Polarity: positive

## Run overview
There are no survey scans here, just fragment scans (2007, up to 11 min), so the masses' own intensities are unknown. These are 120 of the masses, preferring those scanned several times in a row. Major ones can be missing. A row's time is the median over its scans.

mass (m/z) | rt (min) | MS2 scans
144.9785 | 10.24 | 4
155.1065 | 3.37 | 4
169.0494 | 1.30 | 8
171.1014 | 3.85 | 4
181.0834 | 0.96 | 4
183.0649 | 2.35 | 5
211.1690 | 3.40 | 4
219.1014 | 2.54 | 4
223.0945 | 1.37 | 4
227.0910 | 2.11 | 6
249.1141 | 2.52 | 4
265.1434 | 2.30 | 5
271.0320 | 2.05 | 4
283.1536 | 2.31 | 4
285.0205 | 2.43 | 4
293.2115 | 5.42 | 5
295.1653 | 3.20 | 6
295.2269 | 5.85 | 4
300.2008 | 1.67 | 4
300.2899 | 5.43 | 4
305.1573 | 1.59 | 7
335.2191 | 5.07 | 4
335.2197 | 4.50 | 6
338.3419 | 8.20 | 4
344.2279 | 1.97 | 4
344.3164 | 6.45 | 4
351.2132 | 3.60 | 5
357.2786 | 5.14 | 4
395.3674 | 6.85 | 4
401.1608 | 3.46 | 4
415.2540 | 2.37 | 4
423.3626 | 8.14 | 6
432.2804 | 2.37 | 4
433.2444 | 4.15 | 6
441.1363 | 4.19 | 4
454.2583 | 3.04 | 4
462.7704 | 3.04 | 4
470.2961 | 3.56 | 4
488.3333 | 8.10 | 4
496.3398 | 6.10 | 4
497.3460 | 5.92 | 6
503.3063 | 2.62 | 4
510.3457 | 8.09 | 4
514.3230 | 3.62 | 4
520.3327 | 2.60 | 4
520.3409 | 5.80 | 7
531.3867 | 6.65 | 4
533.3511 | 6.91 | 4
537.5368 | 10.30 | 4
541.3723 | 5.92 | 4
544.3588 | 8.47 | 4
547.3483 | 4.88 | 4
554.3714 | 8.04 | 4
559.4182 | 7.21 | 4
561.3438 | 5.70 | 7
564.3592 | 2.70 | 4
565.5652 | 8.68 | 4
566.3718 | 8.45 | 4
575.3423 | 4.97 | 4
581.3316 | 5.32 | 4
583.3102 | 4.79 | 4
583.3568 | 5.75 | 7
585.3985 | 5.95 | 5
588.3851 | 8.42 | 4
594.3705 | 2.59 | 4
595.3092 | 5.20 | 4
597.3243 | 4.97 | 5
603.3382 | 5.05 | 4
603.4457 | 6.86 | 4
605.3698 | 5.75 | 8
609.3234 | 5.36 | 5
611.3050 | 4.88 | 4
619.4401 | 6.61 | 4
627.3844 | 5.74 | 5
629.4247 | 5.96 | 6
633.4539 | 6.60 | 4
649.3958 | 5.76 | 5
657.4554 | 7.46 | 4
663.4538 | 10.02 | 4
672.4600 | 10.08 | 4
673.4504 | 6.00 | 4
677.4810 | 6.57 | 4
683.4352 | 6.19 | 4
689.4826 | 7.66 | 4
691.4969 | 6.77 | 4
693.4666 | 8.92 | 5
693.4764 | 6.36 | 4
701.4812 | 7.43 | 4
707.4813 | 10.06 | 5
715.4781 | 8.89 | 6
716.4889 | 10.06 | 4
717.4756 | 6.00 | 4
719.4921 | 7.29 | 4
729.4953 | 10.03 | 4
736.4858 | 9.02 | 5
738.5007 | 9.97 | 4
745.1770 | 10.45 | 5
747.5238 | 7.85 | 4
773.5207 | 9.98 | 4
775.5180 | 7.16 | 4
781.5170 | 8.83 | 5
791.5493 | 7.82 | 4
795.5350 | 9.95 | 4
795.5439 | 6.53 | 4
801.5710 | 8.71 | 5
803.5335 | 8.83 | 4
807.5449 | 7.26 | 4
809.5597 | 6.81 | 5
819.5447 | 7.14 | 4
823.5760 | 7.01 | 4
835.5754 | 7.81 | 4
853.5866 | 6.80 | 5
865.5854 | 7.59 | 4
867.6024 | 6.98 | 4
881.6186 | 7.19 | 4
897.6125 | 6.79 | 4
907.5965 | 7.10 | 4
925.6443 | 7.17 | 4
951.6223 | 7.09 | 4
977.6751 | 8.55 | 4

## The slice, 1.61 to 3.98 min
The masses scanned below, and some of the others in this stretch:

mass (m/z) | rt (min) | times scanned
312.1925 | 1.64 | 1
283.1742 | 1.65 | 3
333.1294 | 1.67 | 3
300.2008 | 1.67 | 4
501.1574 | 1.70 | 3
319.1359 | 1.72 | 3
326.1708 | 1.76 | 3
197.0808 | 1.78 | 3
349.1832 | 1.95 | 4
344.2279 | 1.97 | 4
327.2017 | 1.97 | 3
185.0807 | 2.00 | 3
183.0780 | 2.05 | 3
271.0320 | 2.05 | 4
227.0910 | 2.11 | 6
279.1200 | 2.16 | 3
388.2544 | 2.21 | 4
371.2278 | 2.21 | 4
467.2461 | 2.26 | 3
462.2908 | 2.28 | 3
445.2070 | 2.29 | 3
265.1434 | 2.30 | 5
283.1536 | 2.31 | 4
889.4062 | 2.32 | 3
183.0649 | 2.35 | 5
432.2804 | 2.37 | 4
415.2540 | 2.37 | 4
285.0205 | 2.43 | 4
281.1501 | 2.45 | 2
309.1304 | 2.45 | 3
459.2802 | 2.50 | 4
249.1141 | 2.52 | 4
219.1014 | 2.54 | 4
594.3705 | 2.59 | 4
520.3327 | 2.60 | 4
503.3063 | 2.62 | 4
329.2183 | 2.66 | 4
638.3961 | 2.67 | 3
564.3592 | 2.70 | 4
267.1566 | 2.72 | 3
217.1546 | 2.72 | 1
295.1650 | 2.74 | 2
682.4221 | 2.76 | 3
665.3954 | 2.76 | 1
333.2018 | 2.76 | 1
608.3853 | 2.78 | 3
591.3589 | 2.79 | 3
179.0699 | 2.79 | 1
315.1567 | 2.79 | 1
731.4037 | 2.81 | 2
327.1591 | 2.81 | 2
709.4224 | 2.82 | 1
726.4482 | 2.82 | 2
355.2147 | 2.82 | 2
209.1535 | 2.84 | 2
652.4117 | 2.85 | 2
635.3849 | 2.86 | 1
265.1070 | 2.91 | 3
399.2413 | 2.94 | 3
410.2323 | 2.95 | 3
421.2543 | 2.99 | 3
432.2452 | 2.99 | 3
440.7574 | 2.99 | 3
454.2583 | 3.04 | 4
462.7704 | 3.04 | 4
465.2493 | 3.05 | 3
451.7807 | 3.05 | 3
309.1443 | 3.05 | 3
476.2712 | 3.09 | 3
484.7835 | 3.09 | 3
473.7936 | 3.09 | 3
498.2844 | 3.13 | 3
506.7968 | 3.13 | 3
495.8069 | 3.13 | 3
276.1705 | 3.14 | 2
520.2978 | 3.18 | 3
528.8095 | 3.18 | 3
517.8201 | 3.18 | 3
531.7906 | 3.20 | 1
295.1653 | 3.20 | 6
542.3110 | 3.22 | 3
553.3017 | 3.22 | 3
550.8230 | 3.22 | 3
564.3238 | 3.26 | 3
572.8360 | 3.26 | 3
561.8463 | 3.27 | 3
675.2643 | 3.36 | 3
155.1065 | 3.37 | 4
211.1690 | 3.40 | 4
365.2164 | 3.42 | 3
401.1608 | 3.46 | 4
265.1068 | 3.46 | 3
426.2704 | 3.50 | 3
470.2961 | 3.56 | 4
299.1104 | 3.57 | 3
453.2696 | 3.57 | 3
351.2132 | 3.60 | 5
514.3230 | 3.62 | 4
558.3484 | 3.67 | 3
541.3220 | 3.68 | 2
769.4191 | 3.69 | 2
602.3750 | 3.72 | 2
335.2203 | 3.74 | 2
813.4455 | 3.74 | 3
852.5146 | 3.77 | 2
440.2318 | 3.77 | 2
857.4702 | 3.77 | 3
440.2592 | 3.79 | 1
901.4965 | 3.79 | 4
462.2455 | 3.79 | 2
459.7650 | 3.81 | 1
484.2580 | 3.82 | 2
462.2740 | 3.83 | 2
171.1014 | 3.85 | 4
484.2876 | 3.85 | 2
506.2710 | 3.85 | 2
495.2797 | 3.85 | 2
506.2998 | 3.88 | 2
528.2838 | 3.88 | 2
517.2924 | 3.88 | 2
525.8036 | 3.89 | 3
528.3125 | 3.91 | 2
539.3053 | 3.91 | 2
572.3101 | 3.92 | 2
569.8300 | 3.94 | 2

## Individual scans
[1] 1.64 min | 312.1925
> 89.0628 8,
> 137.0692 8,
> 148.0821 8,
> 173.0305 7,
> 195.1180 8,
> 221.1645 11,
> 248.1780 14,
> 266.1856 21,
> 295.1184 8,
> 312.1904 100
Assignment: Neutral losses: CH2O2 to 266.1856.

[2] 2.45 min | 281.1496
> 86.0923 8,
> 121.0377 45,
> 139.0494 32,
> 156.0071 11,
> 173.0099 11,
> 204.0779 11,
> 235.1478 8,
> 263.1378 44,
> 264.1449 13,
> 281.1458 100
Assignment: Neutral losses: H2O to 263.1378. Small ions: 139.0494 C6H7N2O2+.

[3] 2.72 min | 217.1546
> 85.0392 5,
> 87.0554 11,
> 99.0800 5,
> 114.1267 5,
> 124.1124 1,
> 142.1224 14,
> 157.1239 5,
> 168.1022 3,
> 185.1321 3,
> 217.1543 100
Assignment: Tentative composition C10H21N2O3+. (p = 0.79).
Annotated peaks:
  85.0392 C3H5N2O+
  87.0554 C3H7N2O+
  99.0800 C6H11O+
  114.1267 C7H16N+
  124.1124 C8H14N+ (C2H7NO3 lost)
  142.1224 C8H16NO+ (C2H5NO2 lost)
  168.1022 C9H14NO2+
  217.1543 C10H21N2O3+ (precursor)

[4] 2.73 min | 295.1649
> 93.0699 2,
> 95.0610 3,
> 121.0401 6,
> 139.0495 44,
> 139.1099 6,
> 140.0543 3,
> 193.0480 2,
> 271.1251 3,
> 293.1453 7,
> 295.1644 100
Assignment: Tentative composition C15H23N2O4+. A better scan would help confirm this. (p = 0.73).
Annotated peaks:
  93.0699 C7H9+
  95.0610 C5H7N2+
  121.0401 C6H5N2O+
  139.0495 C6H7N2O2+
  295.1644 C15H23N2O4+ (precursor)

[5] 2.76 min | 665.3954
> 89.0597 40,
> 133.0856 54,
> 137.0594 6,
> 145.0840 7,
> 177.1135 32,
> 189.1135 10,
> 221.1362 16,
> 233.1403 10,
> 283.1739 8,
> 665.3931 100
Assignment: Tentative composition C29H61O16+. This ion alone may not settle the call. (p = 0.74).
Annotated peaks:
  89.0597 C4H9O2+
  133.0856 C6H13O3+
  137.0594 C8H9O2+
  283.1739 C12H27O7+
  665.3931 C29H61O16+ (precursor)

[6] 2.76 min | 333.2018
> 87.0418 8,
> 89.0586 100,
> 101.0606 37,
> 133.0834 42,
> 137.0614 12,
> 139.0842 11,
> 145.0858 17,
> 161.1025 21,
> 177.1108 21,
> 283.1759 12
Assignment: Small ions: 145.0858 C7H13O3+.

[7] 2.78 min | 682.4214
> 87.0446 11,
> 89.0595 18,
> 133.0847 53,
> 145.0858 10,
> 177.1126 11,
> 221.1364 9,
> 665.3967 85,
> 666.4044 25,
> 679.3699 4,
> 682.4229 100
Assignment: Tentative composition C29H64NO16+. This ion alone may not settle the call. (p = 0.73).
Annotated peaks:
  87.0446 C4H7O2+
  89.0595 C4H9O2+
  133.0847 C6H13O3+
  145.0858 C7H13O3+
  177.1126 C8H17O4+
  665.3967 C29H61O16+ (NH3 lost)
  682.4229 C29H64NO16+ (precursor)

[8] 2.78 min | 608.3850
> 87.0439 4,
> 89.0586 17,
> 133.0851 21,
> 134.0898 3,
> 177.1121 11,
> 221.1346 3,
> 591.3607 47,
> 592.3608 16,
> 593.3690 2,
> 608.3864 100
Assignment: Composition C26H58NO14+; not identified further. A better scan would help confirm this.

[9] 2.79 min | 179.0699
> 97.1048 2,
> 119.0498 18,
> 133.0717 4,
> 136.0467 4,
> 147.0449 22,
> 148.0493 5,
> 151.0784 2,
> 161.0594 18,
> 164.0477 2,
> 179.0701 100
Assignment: Composition C10H11O3+; not identified further. A better scan would help confirm this. (p = 0.92).
Annotated peaks:
  119.0498 C8H7O+ (C2H4O2 lost)
  161.0594 C10H9O2+ (H2O lost)
  179.0701 C10H11O3+ (precursor)

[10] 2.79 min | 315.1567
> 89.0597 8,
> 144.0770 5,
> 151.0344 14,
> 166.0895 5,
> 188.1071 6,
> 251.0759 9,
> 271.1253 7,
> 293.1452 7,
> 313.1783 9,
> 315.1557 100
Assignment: Tentative composition C17H24NaO4+.

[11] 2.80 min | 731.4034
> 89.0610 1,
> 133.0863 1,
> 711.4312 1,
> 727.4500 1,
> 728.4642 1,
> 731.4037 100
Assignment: Tentative composition C31H64NaO17+. This ion alone may not settle the call.

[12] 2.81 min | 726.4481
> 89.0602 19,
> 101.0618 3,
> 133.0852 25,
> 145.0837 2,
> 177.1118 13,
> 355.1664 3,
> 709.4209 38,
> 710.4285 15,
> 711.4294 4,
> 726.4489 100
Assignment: Likely formula C31H64O17 ([M+NH4]+, ion C31H68NO17+). (p = 0.79).
Annotated peaks:
  89.0602 C4H9O2+
  133.0852 C6H13O3+
  177.1118 C8H17O4+
  709.4209 C31H65O17+ (NH3 lost)
  726.4489 C31H68NO17+ (precursor)
Ranked candidates for C31H64O17 [M+NH4]+:
  0.10 OCCOCCOCCOCCOCCOCCOCCOCC(O)COCCOCCOCCOCCOCCOCCOCCO (in silico)
  0.90 not listed

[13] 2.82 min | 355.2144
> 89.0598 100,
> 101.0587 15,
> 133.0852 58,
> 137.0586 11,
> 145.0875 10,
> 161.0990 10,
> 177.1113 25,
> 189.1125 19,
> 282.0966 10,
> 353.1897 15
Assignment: Small ions: 89.0598 C4H9O2+.

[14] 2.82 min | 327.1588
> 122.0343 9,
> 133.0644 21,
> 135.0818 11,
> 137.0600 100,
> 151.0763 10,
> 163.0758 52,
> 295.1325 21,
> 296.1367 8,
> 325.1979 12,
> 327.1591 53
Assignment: Composition C20H23O4+; not identified further. A better scan would help confirm this. (p = 0.98).
Annotated peaks:
  133.0644 C9H9O+
  137.0600 C8H9O2+
  163.0758 C10H11O2+
  295.1325 C19H19O3+ (CH4O lost)
  327.1591 C20H23O4+ (precursor)

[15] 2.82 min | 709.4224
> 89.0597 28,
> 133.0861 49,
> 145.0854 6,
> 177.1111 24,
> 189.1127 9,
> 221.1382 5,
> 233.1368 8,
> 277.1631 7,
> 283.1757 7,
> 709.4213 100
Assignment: Comes out with scan 12, and together they fit one molecule, C31H64O17, as [M+NH4]+ there and [M+H]+ here. The ion is then C31H65O17+.
Annotated peaks:
  89.0597 C4H9O2+
  133.0861 C6H13O3+
  145.0854 C7H13O3+
  177.1111 C8H17O4+
  221.1382 C10H21O5+
  233.1368 C11H21O5+
  277.1631 C13H25O6+
  283.1757 C12H27O7+
  709.4213 C31H65O17+ (precursor)

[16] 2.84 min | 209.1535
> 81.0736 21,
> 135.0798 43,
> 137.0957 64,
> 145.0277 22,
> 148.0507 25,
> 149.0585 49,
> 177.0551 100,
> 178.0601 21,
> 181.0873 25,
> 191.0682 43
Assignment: Composition C13H21O2+; not identified further. A better scan would help confirm this.

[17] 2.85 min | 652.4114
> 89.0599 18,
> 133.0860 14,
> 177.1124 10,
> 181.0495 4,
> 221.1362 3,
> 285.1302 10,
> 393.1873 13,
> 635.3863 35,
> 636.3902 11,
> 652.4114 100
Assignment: Likely HO-PEG14-OH, OCCOCCOCCOCCOCCOCCOCCOCCOCCOCCOCCOCCOCCOCCO (C28H58O15, [M+NH4]+).

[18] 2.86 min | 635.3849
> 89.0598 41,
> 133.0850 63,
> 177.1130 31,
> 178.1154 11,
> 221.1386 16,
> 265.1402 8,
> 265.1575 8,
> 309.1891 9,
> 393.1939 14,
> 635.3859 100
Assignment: Appears at about the same time as scan 17, and together they fit one molecule, C28H58O15, as [M+NH4]+ there and [M+H]+ here. Likely HO-PEG14-OH, OCCOCCOCCOCCOCCOCCOCCOCCOCCOCCOCCOCCOCCOCCO (C28H58O15, [M+H]+). A better scan would help confirm this. (p = 0.78).
Annotated peaks:
  89.0598 C4H9O2+ (*CCOCCO)
  133.0850 C6H13O3+ (*CCOCCOCCO)
  221.1386 C10H21O5+ (*CCOCCOCCOCCOCCO)
  265.1575 C19H21O+
  309.1891 C14H29O7+ (*CCOCCOCCOCCOCCOCCOCCO)
  635.3859 C28H59O15+ (precursor)
Ranked candidates for C28H58O15 [M+H]+:
  0.78 HO-PEG14-OH, OCCOCCOCCOCCOCCOCCOCCOCCOCCOCCOCCOCCOCCOCCO
  0.22 not listed

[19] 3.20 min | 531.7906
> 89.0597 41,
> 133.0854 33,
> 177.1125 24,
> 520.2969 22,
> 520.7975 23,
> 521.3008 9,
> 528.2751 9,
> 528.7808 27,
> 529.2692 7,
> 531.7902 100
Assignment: Small ions: 133.0854 C6H13O3+, 89.0597 C4H9O2+.

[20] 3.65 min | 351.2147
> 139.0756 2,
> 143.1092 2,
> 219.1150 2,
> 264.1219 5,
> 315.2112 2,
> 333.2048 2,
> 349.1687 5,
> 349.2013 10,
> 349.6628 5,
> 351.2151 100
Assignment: Tentative composition C20H31O5+. A better scan would help confirm this.

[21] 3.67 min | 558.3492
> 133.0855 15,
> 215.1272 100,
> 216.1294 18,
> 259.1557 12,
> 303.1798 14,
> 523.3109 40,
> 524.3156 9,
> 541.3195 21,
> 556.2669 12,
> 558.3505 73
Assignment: Neutral losses: H2O + NH3 to 523.3109. Small ions: 133.0855 C6H13O3+.

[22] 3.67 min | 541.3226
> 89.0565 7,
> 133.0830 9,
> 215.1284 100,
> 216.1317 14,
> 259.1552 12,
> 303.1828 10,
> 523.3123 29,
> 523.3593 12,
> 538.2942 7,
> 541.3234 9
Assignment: Tentative composition C25H49O12+. A better scan would help confirm this.

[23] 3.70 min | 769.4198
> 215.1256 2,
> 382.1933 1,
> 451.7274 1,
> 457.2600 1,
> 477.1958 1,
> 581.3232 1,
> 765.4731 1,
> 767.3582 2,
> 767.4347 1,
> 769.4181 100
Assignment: Tentative composition C34H66NaO17+. This ion alone may not settle the call.

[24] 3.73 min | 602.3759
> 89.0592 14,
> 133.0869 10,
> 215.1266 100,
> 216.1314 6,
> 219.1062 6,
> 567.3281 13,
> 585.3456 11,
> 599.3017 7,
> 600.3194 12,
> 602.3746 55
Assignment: Tentative composition C27H56NO13+. (p = 0.64).
Annotated peaks:
  89.0592 C4H9O2+
  215.1266 C11H19O4+
  585.3456 C27H53O13+ (NH3 lost)
  602.3746 C27H56NO13+ (precursor)
Ranked candidates for C27H52O13 [M+NH4]+:
  0.39 C#CCOCCOCCOCCOCCOCCOCCOCCOCCOCCOCCOCCOCCO
  0.61 not listed

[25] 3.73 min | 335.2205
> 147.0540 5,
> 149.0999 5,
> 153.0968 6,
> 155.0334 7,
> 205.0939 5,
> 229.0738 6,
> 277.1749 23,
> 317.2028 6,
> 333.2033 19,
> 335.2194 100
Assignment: Tentative composition C20H31O4+. A better scan would help confirm this.

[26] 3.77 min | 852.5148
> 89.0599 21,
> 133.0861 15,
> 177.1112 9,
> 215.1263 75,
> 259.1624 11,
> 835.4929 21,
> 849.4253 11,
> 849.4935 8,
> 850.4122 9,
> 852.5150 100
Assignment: Small ions: 133.0861 C6H13O3+, 89.0599 C4H9O2+.

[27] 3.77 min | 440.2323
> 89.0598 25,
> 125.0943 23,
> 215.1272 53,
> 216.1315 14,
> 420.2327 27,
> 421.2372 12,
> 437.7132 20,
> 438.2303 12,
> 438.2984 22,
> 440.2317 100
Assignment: Small ions: 89.0598 C4H9O2+.

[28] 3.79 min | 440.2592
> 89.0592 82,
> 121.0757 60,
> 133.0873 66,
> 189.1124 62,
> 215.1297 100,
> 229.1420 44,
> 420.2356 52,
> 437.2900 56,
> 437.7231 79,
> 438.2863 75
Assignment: Small ions: 121.0757 C7H9N2+, 89.0592 C4H9O2+.

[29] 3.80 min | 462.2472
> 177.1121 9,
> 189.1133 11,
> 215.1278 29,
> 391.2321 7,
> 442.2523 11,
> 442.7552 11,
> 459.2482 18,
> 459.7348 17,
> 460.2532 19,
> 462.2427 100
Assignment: Not annotated.

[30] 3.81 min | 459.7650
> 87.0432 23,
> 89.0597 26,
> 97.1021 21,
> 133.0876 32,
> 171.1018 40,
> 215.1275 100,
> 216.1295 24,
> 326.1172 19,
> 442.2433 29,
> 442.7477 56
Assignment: Small ions: 171.1018 C9H15O3+, 89.0597 C4H9O2+, 87.0432 C4H7O2+.

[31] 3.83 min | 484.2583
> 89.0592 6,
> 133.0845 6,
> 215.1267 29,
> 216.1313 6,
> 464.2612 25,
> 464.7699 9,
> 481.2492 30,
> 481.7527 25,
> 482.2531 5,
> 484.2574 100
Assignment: Small ions: 89.0592 C4H9O2+.

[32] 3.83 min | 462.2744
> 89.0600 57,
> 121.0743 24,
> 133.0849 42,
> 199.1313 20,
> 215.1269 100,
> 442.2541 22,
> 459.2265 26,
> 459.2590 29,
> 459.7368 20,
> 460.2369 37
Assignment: Small ions: 89.0600 C4H9O2+.

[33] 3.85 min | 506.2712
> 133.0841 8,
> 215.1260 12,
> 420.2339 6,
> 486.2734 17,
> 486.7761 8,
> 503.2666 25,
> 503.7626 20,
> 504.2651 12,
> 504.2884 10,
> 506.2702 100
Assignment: Tentative composition C25H41NNaO8+. This ion alone may not settle the call.

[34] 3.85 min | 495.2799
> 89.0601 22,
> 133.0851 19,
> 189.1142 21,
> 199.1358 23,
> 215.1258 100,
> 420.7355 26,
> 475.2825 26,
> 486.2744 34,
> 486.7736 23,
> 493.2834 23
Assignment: Tentative composition C23H43O11+. A better scan would help confirm this. Some main peaks are unassigned, so the spectrum may be mixed.

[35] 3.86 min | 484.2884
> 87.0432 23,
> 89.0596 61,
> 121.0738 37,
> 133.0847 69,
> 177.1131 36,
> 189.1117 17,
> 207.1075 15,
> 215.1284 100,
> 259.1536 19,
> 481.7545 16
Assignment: Tentative composition C25H42NO8+. A better scan would help confirm this.

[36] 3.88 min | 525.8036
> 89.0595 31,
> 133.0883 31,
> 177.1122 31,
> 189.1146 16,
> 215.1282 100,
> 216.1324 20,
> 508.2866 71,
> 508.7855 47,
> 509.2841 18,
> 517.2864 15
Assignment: Small ions: 89.0595 C4H9O2+.

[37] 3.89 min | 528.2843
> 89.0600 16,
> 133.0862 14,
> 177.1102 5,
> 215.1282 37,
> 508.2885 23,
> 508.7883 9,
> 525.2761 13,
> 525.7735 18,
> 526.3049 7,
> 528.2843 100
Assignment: Small ions: 133.0862 C6H13O3+, 89.0600 C4H9O2+.

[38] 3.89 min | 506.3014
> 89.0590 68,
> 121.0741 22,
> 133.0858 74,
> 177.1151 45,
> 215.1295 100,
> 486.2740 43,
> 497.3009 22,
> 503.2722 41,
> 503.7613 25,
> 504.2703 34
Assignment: Small ions: 133.0858 C6H13O3+, 89.0590 C4H9O2+.

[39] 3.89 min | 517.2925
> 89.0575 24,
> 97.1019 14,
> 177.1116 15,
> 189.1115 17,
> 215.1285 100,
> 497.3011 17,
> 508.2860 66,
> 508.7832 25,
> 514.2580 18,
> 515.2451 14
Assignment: No annotation.

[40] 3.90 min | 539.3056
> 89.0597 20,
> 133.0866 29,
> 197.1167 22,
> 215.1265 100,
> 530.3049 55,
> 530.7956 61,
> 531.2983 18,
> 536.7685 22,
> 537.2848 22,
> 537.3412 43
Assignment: Small ions: 89.0597 C4H9O2+.

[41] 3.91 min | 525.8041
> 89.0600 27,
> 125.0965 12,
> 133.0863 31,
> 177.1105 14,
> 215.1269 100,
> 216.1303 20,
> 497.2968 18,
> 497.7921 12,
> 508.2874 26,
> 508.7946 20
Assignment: Small ions: 133.0863 C6H13O3+, 125.0965 C8H13O+, 89.0600 C4H9O2+.

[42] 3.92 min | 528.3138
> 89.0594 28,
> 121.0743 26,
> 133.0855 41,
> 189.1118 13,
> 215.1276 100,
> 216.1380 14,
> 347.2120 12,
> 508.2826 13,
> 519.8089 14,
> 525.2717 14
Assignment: Small ions: 133.0855 C6H13O3+, 89.0594 C4H9O2+.

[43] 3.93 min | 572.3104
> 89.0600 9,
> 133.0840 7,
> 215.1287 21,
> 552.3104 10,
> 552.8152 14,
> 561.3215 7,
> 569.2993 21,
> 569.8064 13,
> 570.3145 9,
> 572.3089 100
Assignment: Small ions: 89.0600 C4H9O2+.

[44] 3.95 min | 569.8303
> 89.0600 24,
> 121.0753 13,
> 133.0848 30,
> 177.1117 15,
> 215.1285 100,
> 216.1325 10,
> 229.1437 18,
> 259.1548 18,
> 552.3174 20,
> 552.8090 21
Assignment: Small ions: 121.0753 C7H9N2+, 89.0600 C4H9O2+.

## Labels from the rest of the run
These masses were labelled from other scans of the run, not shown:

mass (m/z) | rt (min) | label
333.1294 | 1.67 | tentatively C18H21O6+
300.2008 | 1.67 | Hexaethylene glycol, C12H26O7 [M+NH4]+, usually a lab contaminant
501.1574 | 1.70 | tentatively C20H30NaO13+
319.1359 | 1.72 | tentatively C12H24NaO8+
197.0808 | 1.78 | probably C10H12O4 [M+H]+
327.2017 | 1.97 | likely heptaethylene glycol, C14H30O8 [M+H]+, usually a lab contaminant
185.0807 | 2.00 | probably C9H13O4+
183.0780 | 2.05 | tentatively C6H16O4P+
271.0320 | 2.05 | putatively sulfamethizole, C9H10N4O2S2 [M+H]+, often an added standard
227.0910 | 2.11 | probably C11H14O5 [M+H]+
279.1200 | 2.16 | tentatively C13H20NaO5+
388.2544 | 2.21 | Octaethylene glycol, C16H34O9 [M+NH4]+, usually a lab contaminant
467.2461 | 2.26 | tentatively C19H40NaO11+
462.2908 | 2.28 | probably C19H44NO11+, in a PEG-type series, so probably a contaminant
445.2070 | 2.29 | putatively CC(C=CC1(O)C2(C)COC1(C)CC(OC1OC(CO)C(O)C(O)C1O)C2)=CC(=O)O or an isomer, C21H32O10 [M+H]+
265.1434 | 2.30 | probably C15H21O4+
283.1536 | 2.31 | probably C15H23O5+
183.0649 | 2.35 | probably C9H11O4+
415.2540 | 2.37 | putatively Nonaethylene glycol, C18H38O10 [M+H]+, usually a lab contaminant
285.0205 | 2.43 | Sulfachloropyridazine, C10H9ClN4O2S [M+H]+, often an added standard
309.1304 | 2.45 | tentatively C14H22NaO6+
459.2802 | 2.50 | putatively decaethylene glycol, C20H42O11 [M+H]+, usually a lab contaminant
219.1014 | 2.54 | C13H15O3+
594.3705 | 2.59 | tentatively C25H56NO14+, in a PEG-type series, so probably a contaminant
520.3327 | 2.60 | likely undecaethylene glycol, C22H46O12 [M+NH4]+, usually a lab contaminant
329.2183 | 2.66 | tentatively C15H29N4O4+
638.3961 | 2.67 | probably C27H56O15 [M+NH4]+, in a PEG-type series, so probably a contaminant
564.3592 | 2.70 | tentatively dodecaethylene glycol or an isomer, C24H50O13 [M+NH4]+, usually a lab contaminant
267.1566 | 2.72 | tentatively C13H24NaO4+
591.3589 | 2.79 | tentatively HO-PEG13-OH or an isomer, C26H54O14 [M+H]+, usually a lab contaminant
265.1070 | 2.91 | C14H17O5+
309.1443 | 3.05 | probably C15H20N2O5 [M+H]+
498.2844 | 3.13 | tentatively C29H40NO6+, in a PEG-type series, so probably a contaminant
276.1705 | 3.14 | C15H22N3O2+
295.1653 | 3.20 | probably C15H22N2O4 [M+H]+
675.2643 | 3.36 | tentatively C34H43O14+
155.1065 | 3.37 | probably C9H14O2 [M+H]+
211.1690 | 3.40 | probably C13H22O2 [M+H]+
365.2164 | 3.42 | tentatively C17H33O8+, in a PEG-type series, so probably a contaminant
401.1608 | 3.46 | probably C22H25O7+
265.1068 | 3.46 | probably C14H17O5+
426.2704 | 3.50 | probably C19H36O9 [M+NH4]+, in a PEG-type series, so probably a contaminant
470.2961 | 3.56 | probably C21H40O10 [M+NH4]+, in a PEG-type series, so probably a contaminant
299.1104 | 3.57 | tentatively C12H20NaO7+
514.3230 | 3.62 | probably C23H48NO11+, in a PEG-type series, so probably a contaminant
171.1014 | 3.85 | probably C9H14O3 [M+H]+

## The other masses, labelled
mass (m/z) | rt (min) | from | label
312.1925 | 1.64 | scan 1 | unknown
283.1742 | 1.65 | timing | probably [M+H]+ of the molecule that gives 300.2008 (Hexaethylene glycol), usually a lab contaminant
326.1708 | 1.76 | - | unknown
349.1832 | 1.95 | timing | probably [M+Na]+ of the molecule that gives 327.2017 (likely heptaethylene glycol), usually a lab contaminant
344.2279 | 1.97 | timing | probably [M+NH4]+ of the molecule that gives 327.2017 (likely heptaethylene glycol), usually a lab contaminant
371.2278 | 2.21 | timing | probably [M+H]+ of the molecule that gives 388.2544 (Octaethylene glycol), usually a lab contaminant
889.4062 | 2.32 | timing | probably [2M+H]+ of the molecule that gives 445.2070 (C21H32O10)
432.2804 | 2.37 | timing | probably [M+NH4]+ of the molecule that gives 415.2540 (putatively Nonaethylene glycol), usually a lab contaminant
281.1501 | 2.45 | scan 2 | unknown
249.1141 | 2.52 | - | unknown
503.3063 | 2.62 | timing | probably [M+H]+ of the molecule that gives 520.3327 (likely undecaethylene glycol), usually a lab contaminant
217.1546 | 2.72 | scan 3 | tentatively C10H21N2O3+
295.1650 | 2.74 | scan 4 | tentatively C15H23N2O4+
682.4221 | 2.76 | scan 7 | tentatively C29H64NO16+, in a PEG-type series, so probably a contaminant
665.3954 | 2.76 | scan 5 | tentatively C29H61O16+
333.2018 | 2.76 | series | likely an ethoxylated polymer, one of a series 44.026 Da apart in neutral mass
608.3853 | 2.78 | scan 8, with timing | probably [M+NH4]+ of the molecule that gives 591.3589 (tentatively HO-PEG13-OH or an isomer), usually a lab contaminant
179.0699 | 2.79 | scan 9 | probably C10H11O3+
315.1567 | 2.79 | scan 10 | tentatively C17H24NaO4+
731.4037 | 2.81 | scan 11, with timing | probably [M+Na]+ of the molecule that gives 709.4224 (C31H64O17)
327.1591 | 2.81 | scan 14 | probably C20H23O4+
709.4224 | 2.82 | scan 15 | probably C31H64O17 [M+H]+
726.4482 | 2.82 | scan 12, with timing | probably [M+NH4]+ of the molecule that gives 709.4224 (C31H64O17)
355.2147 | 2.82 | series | likely an ethoxylated polymer, one of a series 44.026 Da apart in neutral mass
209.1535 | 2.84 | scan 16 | probably C13H21O2+
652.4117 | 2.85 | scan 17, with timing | probably [M+NH4]+ of the molecule that gives 635.3849 (likely HO-PEG14-OH), usually a lab contaminant
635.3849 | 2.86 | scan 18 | likely HO-PEG14-OH, C28H58O15 [M+H]+, usually a lab contaminant
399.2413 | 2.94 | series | likely an ethoxylated polymer, one of a series 44.026 Da apart in neutral mass
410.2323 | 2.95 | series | likely an ethoxylated polymer, one of a series 44.026 Da apart in neutral mass
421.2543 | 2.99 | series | likely an ethoxylated polymer, one of a series 44.026 Da apart in neutral mass
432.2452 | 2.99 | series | likely an ethoxylated polymer, one of a series 44.026 Da apart in neutral mass
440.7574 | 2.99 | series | likely an ethoxylated polymer, one of a series 44.026 Da apart in neutral mass
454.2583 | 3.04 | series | likely an ethoxylated polymer, one of a series 44.026 Da apart in neutral mass
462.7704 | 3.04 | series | likely an ethoxylated polymer, one of a series 44.026 Da apart in neutral mass
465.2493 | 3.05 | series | likely an ethoxylated polymer, one of a series 44.026 Da apart in neutral mass
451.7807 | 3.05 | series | likely an ethoxylated polymer, one of a series 44.026 Da apart in neutral mass
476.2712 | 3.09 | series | likely an ethoxylated polymer, one of a series 44.026 Da apart in neutral mass
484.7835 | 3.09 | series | likely an ethoxylated polymer, one of a series 44.026 Da apart in neutral mass
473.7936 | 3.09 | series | likely an ethoxylated polymer, one of a series 44.026 Da apart in neutral mass
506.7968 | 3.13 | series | likely an ethoxylated polymer, one of a series 44.026 Da apart in neutral mass
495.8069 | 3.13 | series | likely an ethoxylated polymer, one of a series 44.026 Da apart in neutral mass
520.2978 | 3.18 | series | likely an ethoxylated polymer, one of a series 44.026 Da apart in neutral mass
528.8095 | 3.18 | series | likely an ethoxylated polymer, one of a series 44.026 Da apart in neutral mass
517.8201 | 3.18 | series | likely an ethoxylated polymer, one of a series 44.026 Da apart in neutral mass
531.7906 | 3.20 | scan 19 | unknown
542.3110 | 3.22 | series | likely an ethoxylated polymer, one of a series 44.026 Da apart in neutral mass
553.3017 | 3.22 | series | likely an ethoxylated polymer, one of a series 44.026 Da apart in neutral mass
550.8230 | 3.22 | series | likely an ethoxylated polymer, one of a series 44.026 Da apart in neutral mass
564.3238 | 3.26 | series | likely an ethoxylated polymer, one of a series 44.026 Da apart in neutral mass
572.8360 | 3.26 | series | likely an ethoxylated polymer, one of a series 44.026 Da apart in neutral mass
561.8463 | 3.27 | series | likely an ethoxylated polymer, one of a series 44.026 Da apart in neutral mass
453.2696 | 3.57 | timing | probably [M+H]+ of the molecule that gives 470.2961 (C21H40O10), in a PEG-type series, so probably a contaminant
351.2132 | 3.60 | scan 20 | tentatively C20H31O5+
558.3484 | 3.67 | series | likely an ethoxylated polymer, one of a series 44.026 Da apart in neutral mass
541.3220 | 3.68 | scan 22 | tentatively C25H49O12+, in a PEG-type series, so probably a contaminant
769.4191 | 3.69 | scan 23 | tentatively C34H66NaO17+, in a PEG-type series, so probably a contaminant
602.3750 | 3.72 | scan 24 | tentatively C27H56NO13+, in a PEG-type series, so probably a contaminant
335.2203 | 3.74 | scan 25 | tentatively C20H31O4+
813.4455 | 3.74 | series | likely an ethoxylated polymer, one of a series 44.026 Da apart in neutral mass
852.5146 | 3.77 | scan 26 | unknown
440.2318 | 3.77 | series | likely an ethoxylated polymer, one of a series 44.026 Da apart in neutral mass
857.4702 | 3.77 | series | likely an ethoxylated polymer, one of a series 44.026 Da apart in neutral mass
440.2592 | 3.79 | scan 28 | unknown
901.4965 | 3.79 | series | likely an ethoxylated polymer, one of a series 44.026 Da apart in neutral mass
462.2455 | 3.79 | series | likely an ethoxylated polymer, one of a series 44.026 Da apart in neutral mass
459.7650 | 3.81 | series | likely an ethoxylated polymer, one of a series 44.026 Da apart in neutral mass
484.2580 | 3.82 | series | likely an ethoxylated polymer, one of a series 44.026 Da apart in neutral mass
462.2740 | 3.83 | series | likely an ethoxylated polymer, one of a series 44.026 Da apart in neutral mass
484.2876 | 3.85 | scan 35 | tentatively C25H42NO8+, in a PEG-type series, so probably a contaminant
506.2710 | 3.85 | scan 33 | tentatively C25H41NNaO8+, in a PEG-type series, so probably a contaminant
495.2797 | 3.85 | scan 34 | tentatively C23H43O11+ (the spectrum may be mixed), in a PEG-type series, so probably a contaminant
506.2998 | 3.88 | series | likely an ethoxylated polymer, one of a series 44.026 Da apart in neutral mass
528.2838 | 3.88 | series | likely an ethoxylated polymer, one of a series 44.026 Da apart in neutral mass
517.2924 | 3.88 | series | likely an ethoxylated polymer, one of a series 44.026 Da apart in neutral mass
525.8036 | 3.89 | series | likely an ethoxylated polymer, one of a series 44.026 Da apart in neutral mass
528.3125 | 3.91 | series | likely an ethoxylated polymer, one of a series 44.026 Da apart in neutral mass
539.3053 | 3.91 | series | likely an ethoxylated polymer, one of a series 44.026 Da apart in neutral mass
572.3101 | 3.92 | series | likely an ethoxylated polymer, one of a series 44.026 Da apart in neutral mass
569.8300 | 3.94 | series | likely an ethoxylated polymer, one of a series 44.026 Da apart in neutral mass

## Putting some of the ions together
- At 1.67 min, 2 masses probably come from one molecule, Hexaethylene glycol (C12H26O7), usually a lab contaminant: 300.2008 [M+NH4]+ and 283.1742 [M+H]+.
- At 1.97 min, 3 masses probably come from one molecule, likely heptaethylene glycol (C14H30O8), usually a lab contaminant: 327.2017 [M+H]+, 349.1832 [M+Na]+ and 344.2279 [M+NH4]+.
- At 2.21 min, 2 masses probably come from one molecule, Octaethylene glycol (C16H34O9), usually a lab contaminant: 388.2544 [M+NH4]+ and 371.2278 [M+H]+.
- At 2.29 min, 2 masses probably come from one molecule, putatively CC(C=CC1(O)C2(C)COC1(C)CC(OC1OC(CO)C(O)C(O)C1O)C2)=CC(=O)O or an isomer (C21H32O10): 445.2070 [M+H]+ and 889.4062 [2M+H]+.
- At 2.37 min, 2 masses probably come from one molecule, putatively Nonaethylene glycol (C18H38O10), usually a lab contaminant: 415.2540 [M+H]+ and 432.2804 [M+NH4]+.
- At 2.60 min, 2 masses probably come from one molecule, likely undecaethylene glycol (C22H46O12), usually a lab contaminant: 520.3327 [M+NH4]+ and 503.3063 [M+H]+.
- At 2.79 min, 2 masses probably come from one molecule, tentatively HO-PEG13-OH or an isomer (C26H54O14), usually a lab contaminant: 591.3589 [M+H]+ and 608.3853 [M+NH4]+.
- At 2.82 min, 3 masses probably come from one molecule, C31H64O17: 709.4224 [M+H]+, 731.4037 [M+Na]+ and 726.4482 [M+NH4]+.
- At 2.86 min, 2 masses probably come from one molecule, likely HO-PEG14-OH (C28H58O15), usually a lab contaminant: 635.3849 [M+H]+ and 652.4117 [M+NH4]+.
- At 3.56 min, 2 masses probably come from one molecule, C21H40O10, in a PEG-type series, so probably a contaminant: 470.2961 [M+NH4]+ and 453.2696 [M+H]+.